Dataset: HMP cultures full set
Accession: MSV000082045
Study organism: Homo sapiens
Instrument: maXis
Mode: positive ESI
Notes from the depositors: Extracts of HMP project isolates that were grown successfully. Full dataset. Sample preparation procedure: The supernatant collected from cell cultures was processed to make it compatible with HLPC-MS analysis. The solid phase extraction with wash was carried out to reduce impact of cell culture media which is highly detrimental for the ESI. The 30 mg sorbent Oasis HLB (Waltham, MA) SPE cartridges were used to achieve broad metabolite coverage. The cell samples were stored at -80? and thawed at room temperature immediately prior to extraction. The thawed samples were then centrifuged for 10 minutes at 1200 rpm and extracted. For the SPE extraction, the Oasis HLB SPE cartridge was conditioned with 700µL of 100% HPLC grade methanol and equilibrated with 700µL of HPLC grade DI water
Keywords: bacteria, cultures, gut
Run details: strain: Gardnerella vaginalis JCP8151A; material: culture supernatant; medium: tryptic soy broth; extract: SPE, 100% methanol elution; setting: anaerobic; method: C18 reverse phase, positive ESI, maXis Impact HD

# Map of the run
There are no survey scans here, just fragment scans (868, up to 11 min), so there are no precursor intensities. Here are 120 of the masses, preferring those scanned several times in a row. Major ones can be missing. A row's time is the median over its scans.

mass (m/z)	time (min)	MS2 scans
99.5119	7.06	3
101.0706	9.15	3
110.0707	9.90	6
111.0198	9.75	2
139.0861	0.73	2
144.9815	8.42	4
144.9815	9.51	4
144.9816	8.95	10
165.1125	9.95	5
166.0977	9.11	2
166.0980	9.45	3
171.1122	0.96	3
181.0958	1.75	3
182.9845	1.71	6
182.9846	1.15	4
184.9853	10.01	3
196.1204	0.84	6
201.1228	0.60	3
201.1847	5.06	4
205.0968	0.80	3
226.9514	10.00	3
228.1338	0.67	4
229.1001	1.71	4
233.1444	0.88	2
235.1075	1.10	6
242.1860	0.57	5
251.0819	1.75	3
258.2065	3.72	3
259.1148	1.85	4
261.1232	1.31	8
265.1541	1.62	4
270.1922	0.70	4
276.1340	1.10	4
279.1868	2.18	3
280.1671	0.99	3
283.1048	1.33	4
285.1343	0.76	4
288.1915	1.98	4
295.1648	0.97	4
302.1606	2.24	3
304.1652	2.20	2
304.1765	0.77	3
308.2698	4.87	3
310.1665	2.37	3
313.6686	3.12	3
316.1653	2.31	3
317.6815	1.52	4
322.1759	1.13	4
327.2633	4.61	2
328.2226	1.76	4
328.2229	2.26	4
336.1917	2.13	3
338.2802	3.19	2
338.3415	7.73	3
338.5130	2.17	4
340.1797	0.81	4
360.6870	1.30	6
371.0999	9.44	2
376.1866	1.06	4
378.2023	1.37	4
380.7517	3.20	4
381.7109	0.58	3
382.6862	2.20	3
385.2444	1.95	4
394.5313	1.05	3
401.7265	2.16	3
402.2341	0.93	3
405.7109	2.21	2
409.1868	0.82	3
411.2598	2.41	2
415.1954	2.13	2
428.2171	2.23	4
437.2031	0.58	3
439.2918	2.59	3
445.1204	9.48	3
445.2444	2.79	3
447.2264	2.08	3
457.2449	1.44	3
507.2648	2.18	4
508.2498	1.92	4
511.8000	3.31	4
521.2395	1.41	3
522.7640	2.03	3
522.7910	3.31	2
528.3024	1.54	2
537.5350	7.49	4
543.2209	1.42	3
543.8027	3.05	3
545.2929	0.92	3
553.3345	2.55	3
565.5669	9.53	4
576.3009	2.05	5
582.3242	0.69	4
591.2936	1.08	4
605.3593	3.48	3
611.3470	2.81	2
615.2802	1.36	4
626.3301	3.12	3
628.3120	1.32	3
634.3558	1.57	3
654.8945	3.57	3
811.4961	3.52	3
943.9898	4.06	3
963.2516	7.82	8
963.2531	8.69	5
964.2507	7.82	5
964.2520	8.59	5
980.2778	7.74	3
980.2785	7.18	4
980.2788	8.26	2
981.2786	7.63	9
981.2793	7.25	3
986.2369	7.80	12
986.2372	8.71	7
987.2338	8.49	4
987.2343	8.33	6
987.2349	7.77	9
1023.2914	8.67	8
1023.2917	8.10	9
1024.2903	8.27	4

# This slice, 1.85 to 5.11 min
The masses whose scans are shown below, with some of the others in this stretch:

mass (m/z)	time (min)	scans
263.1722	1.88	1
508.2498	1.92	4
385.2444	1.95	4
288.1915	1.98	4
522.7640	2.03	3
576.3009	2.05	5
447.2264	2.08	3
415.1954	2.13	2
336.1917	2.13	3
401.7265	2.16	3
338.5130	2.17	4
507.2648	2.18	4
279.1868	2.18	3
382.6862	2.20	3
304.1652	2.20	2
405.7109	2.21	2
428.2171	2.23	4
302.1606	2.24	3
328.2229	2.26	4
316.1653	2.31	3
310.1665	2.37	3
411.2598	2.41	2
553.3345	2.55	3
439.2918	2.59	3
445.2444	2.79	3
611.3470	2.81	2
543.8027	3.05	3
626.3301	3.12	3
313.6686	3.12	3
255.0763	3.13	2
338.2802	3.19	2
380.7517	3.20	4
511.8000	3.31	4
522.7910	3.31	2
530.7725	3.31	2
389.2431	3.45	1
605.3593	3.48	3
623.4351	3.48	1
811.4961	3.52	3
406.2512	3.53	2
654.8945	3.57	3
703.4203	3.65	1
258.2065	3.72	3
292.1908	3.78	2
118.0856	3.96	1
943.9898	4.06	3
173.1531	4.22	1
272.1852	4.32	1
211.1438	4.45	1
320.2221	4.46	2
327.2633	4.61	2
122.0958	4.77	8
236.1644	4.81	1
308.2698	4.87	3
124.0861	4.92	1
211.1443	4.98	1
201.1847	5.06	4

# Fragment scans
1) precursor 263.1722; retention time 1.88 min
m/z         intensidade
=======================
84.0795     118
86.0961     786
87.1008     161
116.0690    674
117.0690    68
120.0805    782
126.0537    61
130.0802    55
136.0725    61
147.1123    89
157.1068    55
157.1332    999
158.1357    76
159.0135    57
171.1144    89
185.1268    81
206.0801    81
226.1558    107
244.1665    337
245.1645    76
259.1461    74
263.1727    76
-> Small ions: 116.0690 C5H10NO2+, 86.0961 C5H12N+, 84.0795 C5H10N+. Possible markers: 86.0961 (leucine or isoleucine immonium).

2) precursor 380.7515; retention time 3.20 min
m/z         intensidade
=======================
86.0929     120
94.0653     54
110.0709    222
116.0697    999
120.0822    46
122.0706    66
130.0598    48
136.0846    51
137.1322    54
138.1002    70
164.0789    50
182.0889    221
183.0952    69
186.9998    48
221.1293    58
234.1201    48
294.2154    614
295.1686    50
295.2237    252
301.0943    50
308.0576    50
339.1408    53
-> Small ions: 137.1322 C10H17+, 116.0697 C5H10NO2+, 94.0653 C6H8N+.

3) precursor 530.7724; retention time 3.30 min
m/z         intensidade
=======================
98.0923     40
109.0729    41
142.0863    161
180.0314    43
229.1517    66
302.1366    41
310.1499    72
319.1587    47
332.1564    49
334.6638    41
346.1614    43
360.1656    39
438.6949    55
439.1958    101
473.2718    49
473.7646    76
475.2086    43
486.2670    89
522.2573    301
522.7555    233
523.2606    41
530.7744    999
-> Small ions: 142.0863 C7H12NO2+.

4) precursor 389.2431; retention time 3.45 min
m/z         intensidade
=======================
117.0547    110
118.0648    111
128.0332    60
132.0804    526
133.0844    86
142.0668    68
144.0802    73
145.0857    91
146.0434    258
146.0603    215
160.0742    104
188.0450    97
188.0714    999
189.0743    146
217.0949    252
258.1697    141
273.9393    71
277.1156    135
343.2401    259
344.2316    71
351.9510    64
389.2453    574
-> Small ions: 144.0802 C10H10N+, 132.0804 C9H10N+, 128.0332 C5H6NO3+, 118.0648 C8H8N+, 117.0547 C5H9O3+.

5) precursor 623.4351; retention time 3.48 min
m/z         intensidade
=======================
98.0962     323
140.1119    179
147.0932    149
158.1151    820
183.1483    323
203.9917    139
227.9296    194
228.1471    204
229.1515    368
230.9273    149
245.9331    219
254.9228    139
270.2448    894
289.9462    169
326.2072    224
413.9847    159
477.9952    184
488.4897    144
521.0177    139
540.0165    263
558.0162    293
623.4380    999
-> Small ions: 98.0962 C6H12N+.

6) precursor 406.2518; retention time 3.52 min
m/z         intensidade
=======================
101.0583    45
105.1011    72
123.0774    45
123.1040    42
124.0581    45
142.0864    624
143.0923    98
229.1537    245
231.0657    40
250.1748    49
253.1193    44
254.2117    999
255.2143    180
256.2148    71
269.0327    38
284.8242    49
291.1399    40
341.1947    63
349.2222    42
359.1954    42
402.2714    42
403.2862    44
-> Small ions: 142.0864 C7H12NO2+, 105.1011 C4H13N2O+.

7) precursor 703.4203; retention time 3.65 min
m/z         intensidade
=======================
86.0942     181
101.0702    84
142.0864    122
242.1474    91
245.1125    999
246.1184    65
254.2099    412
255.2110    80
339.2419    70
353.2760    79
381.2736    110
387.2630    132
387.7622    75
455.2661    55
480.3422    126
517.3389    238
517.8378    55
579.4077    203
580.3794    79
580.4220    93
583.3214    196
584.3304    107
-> Small ions: 142.0864 C7H12NO2+, 101.0702 C4H9N2O+.

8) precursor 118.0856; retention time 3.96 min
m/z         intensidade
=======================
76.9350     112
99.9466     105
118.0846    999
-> Best ion formula, uncertain: C5H12NO2+. A better scan would help confirm this.

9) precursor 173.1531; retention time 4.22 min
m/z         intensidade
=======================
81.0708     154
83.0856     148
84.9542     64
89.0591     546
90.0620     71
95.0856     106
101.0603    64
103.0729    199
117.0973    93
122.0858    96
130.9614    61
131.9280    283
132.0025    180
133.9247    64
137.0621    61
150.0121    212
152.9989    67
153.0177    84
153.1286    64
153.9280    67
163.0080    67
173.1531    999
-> Likely formula C10H20O2 ([M+H]+, ion C10H21O2+).

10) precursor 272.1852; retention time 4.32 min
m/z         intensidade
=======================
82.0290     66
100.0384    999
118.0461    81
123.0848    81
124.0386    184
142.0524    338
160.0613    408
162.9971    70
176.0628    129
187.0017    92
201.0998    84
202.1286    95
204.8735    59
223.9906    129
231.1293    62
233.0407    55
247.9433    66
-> Composition C14H26NO4+; not identified further. A better scan would help confirm this. (p = 0.95).
Fragment ions: 82.0290 C4H4NO+ | 100.0384 C4H6NO2+ | 124.0386 C6H6NO2+

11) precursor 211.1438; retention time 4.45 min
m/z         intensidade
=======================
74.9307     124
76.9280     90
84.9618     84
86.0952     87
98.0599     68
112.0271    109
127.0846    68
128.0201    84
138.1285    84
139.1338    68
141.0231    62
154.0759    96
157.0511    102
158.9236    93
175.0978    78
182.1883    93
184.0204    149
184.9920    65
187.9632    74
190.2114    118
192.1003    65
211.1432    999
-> Best ion formula, uncertain: C11H19N2O2+.

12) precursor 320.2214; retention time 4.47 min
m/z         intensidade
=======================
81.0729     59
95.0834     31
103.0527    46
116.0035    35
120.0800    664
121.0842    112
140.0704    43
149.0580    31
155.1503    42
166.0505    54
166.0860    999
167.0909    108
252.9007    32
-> Likely Phe-C10:0, CCCCCCCCCC(=O)NC(Cc1ccccc1)C(=O)O (C19H29NO3, [M+H]+). (p = 0.76).
Fragment ions: 103.0527 C8H7+ | 120.0800 C8H10N+ phenylalanine immonium | 140.0704 C7H10NO2+ | 166.0860 C9H12NO2+ from *NC(Cc1ccccc1)C(=O)O
Ranked candidates for C19H29NO3 [M+H]+: 0.76 Phe-C10:0, CCCCCCCCCC(=O)NC(Cc1ccccc1)C(=O)O | 0.24 not listed

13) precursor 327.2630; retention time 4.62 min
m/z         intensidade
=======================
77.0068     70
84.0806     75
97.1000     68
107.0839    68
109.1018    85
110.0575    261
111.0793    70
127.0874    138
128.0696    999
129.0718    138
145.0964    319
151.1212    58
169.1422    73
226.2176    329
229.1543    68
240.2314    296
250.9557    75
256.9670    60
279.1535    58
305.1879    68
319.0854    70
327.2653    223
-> Likely formula C18H34N2O3 ([M+H]+, ion C18H35N2O3+). (p = 0.84).
Fragment ions: 84.0806 C5H10N+ | 97.1000 C7H13+ | 107.0839 C8H11+ | 109.1018 C8H13+ | 111.0793 C7H11O+ | 128.0696 C6H10NO2+ | 145.0964 C6H13N2O2+ | 151.1212 C9H15N2+ | 229.1543 C11H21N2O3+ (C7H14 lost) | 240.2314 C15H30NO+ (C3H5NO2 lost) | 327.2653 C18H35N2O3+ precursor

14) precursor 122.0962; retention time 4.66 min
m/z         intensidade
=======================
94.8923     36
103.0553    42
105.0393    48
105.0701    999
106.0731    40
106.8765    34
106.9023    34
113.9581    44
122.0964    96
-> Composition C8H12N+; not identified further. A better scan would help confirm this. (p = 0.96).
Fragment ions: 105.0701 C8H9+ (NH3 lost) | 122.0964 C8H12N+ precursor

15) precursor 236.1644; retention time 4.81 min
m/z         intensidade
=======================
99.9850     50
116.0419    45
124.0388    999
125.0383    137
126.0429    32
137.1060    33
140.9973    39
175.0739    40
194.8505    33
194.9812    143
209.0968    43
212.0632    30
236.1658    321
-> Likely formula C14H21NO2 ([M+H]+, ion C14H22NO2+). (p = 0.85).
Fragment ions: 124.0388 C6H6NO2+ | 236.1658 C14H22NO2+ precursor
Ranked candidates for C14H21NO2 [M+H]+: 0.16 octyl pyridine-4-carboxylate, CCCCCCCCOC(=O)c1ccncc1 | 0.09 2-methyl-heptyl isonicotinate, CCCCCC(C)COC(=O)c1ccncc1 | 0.75 not listed

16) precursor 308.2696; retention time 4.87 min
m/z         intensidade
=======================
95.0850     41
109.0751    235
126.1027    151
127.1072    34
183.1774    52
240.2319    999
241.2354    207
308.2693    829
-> Best ion formula, uncertain: C18H34N3O+. A better scan would help confirm this. (p = 0.73).
Fragment ions: 95.0850 C7H11+ | 109.0751 C6H9N2+ | 126.1027 C6H12N3+ | 240.2319 C15H30NO+ (C3H4N2 lost) | 308.2693 C18H34N3O+ precursor
Ranked candidates for C18H33N3O [M+H]+: 0.24 N-(3-imidazol-1-ylpropyl)dodecanamide, CCCCCCCCCCCC(=O)NCCCn1ccnc1 | 0.76 not listed

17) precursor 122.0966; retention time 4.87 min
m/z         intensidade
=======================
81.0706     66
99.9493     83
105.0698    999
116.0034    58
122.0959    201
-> Composition C8H12N+; not identified further. (p = 1.00). Class: Benzene and substituted derivatives.
Fragment ions: 81.0706 C6H9+ (C2H3N lost) | 105.0698 C8H9+ (NH3 lost) | 122.0959 C8H12N+ precursor

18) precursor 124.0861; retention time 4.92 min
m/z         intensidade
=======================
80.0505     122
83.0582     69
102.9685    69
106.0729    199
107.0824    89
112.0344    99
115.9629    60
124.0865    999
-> Composition C6H10N3+; not identified further. A better scan would help confirm this.

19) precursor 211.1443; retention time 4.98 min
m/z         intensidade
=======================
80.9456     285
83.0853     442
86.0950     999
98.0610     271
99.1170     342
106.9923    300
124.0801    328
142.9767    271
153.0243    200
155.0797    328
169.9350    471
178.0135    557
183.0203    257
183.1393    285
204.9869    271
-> Small ions: 99.1170 C7H15+, 86.0950 C5H12N+, 83.0853 C6H11+. Possible markers: 86.0950 (leucine or isoleucine immonium).

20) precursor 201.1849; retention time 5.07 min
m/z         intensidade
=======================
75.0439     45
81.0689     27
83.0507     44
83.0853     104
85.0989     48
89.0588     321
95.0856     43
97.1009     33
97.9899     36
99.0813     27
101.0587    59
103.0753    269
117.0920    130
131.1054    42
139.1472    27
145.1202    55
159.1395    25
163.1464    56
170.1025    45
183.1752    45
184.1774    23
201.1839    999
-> Composition C12H25O2+; not identified further. (p = 1.00). Class: Fatty Acyls.
Fragment ions: 75.0439 C3H7O2+ | 81.0689 C6H9+ | 83.0853 C6H11+ | 95.0856 C7H11+ | 97.1009 C7H13+ | 101.0587 C5H9O2+ | 103.0753 C5H11O2+ (C7H14 lost) | 131.1054 C7H15O2+ (C5H10 lost) | 139.1472 C10H19+ (C2H6O2 lost) | 201.1839 C12H25O2+ precursor

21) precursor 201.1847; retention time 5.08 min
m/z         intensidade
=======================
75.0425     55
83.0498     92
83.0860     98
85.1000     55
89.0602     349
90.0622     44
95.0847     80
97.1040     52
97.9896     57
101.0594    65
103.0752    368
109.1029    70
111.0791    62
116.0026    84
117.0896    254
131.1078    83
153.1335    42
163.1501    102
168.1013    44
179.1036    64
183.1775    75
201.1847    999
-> Likely Dodecanoic acid, CCCCCCCCCCCC(=O)O or a close isomer (C12H24O2, [M+H]+). (p = 0.72). Class: Fatty Acyls.
Fragment ions: 75.0425 C3H7O2+ | 83.0498 C5H7O+ | 83.0860 C6H11+ | 85.1000 C6H13+ | 95.0847 C7H11+ | 101.0594 C5H9O2+ | 103.0752 C5H11O2+ (C7H14 lost) | 117.0896 C6H13O2+ (C6H12 lost) | 201.1847 C12H25O2+ precursor

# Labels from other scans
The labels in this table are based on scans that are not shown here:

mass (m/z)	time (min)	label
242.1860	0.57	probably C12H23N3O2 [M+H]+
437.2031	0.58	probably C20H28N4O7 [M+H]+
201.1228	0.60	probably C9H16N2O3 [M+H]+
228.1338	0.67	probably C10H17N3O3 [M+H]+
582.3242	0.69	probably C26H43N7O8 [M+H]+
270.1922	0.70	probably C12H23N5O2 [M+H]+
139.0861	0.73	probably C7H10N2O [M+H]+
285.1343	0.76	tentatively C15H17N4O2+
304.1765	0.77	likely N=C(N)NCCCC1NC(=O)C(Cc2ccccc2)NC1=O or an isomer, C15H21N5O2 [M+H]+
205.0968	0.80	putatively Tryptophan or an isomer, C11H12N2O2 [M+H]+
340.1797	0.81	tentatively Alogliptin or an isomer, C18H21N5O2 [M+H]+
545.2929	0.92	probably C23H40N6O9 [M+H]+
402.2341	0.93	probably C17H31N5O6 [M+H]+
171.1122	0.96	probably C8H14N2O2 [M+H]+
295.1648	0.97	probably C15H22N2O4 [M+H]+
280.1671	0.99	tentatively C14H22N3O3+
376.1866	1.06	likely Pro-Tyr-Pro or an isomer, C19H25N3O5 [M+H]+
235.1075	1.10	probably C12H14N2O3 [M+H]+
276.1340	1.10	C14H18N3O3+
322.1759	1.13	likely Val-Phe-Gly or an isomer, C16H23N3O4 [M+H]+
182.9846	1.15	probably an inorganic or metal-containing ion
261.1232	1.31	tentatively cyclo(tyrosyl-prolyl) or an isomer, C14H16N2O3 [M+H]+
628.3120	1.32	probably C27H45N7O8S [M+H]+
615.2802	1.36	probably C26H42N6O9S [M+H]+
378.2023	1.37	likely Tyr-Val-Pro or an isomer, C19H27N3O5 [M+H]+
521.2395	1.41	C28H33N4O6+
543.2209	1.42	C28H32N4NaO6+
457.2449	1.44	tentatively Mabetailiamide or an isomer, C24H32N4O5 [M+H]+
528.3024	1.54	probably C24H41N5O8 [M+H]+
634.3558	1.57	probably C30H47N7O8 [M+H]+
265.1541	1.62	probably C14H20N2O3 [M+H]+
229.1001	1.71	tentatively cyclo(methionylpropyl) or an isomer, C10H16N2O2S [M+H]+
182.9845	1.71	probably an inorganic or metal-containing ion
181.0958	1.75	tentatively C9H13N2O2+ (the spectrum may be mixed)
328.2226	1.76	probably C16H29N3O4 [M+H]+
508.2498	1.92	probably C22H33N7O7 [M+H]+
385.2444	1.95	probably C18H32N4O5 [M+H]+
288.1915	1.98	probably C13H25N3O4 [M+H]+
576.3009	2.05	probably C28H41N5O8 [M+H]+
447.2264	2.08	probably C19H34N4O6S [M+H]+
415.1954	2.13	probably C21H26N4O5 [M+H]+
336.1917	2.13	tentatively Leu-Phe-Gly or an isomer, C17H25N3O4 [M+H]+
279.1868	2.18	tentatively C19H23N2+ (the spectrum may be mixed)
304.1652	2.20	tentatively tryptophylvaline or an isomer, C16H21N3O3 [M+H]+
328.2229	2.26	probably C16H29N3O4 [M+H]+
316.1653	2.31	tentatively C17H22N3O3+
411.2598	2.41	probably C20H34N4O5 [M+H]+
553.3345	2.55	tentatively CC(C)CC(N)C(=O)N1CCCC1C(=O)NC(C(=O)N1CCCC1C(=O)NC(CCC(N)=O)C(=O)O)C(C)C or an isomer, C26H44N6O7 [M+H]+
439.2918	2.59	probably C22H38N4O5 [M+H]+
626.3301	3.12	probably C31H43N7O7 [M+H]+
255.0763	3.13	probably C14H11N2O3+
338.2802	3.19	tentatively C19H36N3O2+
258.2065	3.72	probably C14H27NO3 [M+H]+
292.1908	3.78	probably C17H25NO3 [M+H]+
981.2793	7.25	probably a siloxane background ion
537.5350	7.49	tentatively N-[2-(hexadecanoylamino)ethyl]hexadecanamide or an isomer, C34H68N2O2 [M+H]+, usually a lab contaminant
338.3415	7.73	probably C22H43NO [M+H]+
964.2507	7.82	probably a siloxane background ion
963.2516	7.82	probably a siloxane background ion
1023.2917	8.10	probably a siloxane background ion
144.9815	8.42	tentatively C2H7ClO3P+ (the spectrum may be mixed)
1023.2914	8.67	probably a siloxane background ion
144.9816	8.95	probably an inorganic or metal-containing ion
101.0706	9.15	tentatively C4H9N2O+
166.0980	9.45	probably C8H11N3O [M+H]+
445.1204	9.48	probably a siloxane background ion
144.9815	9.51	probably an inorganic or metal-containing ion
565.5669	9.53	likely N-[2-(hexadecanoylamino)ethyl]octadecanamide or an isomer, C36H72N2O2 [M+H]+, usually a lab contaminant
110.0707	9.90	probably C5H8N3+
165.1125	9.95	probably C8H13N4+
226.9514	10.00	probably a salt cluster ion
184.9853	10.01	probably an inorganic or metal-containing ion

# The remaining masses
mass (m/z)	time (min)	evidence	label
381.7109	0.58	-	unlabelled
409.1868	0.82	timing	probably [2M+H]+ of the molecule that gives 205.0968 (putatively Tryptophan or an isomer)
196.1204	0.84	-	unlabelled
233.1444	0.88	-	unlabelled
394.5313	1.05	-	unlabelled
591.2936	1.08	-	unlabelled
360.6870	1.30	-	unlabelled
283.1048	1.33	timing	probably [M+Na]+ of the molecule that gives 261.1232 (tentatively cyclo(tyrosyl-prolyl) or an isomer)
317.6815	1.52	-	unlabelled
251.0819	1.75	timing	probably [M+Na]+ of the molecule that gives 229.1001 (tentatively cyclo(methionylpropyl) or an isomer)
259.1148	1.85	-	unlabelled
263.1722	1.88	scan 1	unlabelled
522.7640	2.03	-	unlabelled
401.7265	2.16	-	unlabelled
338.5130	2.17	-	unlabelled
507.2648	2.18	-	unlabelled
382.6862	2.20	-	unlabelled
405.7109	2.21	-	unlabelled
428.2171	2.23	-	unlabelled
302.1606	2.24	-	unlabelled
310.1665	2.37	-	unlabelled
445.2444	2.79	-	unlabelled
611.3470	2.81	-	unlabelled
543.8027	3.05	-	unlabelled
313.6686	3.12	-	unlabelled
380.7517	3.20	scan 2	unlabelled
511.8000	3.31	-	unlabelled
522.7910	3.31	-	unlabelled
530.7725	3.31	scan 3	unlabelled
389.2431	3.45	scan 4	unlabelled
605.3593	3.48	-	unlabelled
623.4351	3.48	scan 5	unlabelled
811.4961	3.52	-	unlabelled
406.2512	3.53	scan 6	unlabelled
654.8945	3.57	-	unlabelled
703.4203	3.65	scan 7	unlabelled
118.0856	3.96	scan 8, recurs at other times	tentatively C5H12NO2+ (perhaps background, or a peak's tail)
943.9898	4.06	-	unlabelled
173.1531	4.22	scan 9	probably C10H20O2 [M+H]+
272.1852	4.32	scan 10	probably C14H26NO4+
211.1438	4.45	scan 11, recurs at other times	tentatively C11H19N2O2+ (perhaps background, or a peak's tail)
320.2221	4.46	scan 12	likely Phe-C10:0, C19H29NO3 [M+H]+
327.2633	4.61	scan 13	probably C18H34N2O3 [M+H]+
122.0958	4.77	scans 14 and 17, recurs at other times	probably C8H12N+ (perhaps background, or a peak's tail)
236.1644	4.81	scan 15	probably C14H21NO2 [M+H]+
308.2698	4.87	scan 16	tentatively C18H34N3O+
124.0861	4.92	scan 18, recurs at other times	probably C6H10N3+ (perhaps background, or a peak's tail)
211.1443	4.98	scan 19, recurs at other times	unlabelled (perhaps background, or a peak's tail)
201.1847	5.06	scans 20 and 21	likely Dodecanoic acid or an isomer, C12H24O2 [M+H]+
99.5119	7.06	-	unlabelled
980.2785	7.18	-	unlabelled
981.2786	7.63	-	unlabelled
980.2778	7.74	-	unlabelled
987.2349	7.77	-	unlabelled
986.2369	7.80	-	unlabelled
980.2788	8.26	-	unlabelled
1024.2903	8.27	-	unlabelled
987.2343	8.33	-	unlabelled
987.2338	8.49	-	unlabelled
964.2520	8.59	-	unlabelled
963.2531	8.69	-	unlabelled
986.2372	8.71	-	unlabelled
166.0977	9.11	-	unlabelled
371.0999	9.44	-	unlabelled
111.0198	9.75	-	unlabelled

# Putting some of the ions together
- At 0.80 min, 2 masses probably come from one molecule, putatively Tryptophan or an isomer (C11H12N2O2): 205.0968 [M+H]+ and 409.1868 [2M+H]+.
- At 1.31 min, 2 masses probably come from one molecule, tentatively cyclo(tyrosyl-prolyl) or an isomer (C14H16N2O3): 261.1232 [M+H]+ and 283.1048 [M+Na]+.
- At 1.71 min, 2 masses probably come from one molecule, tentatively cyclo(methionylpropyl) or an isomer (C10H16N2O2S): 229.1001 [M+H]+ and 251.0819 [M+Na]+.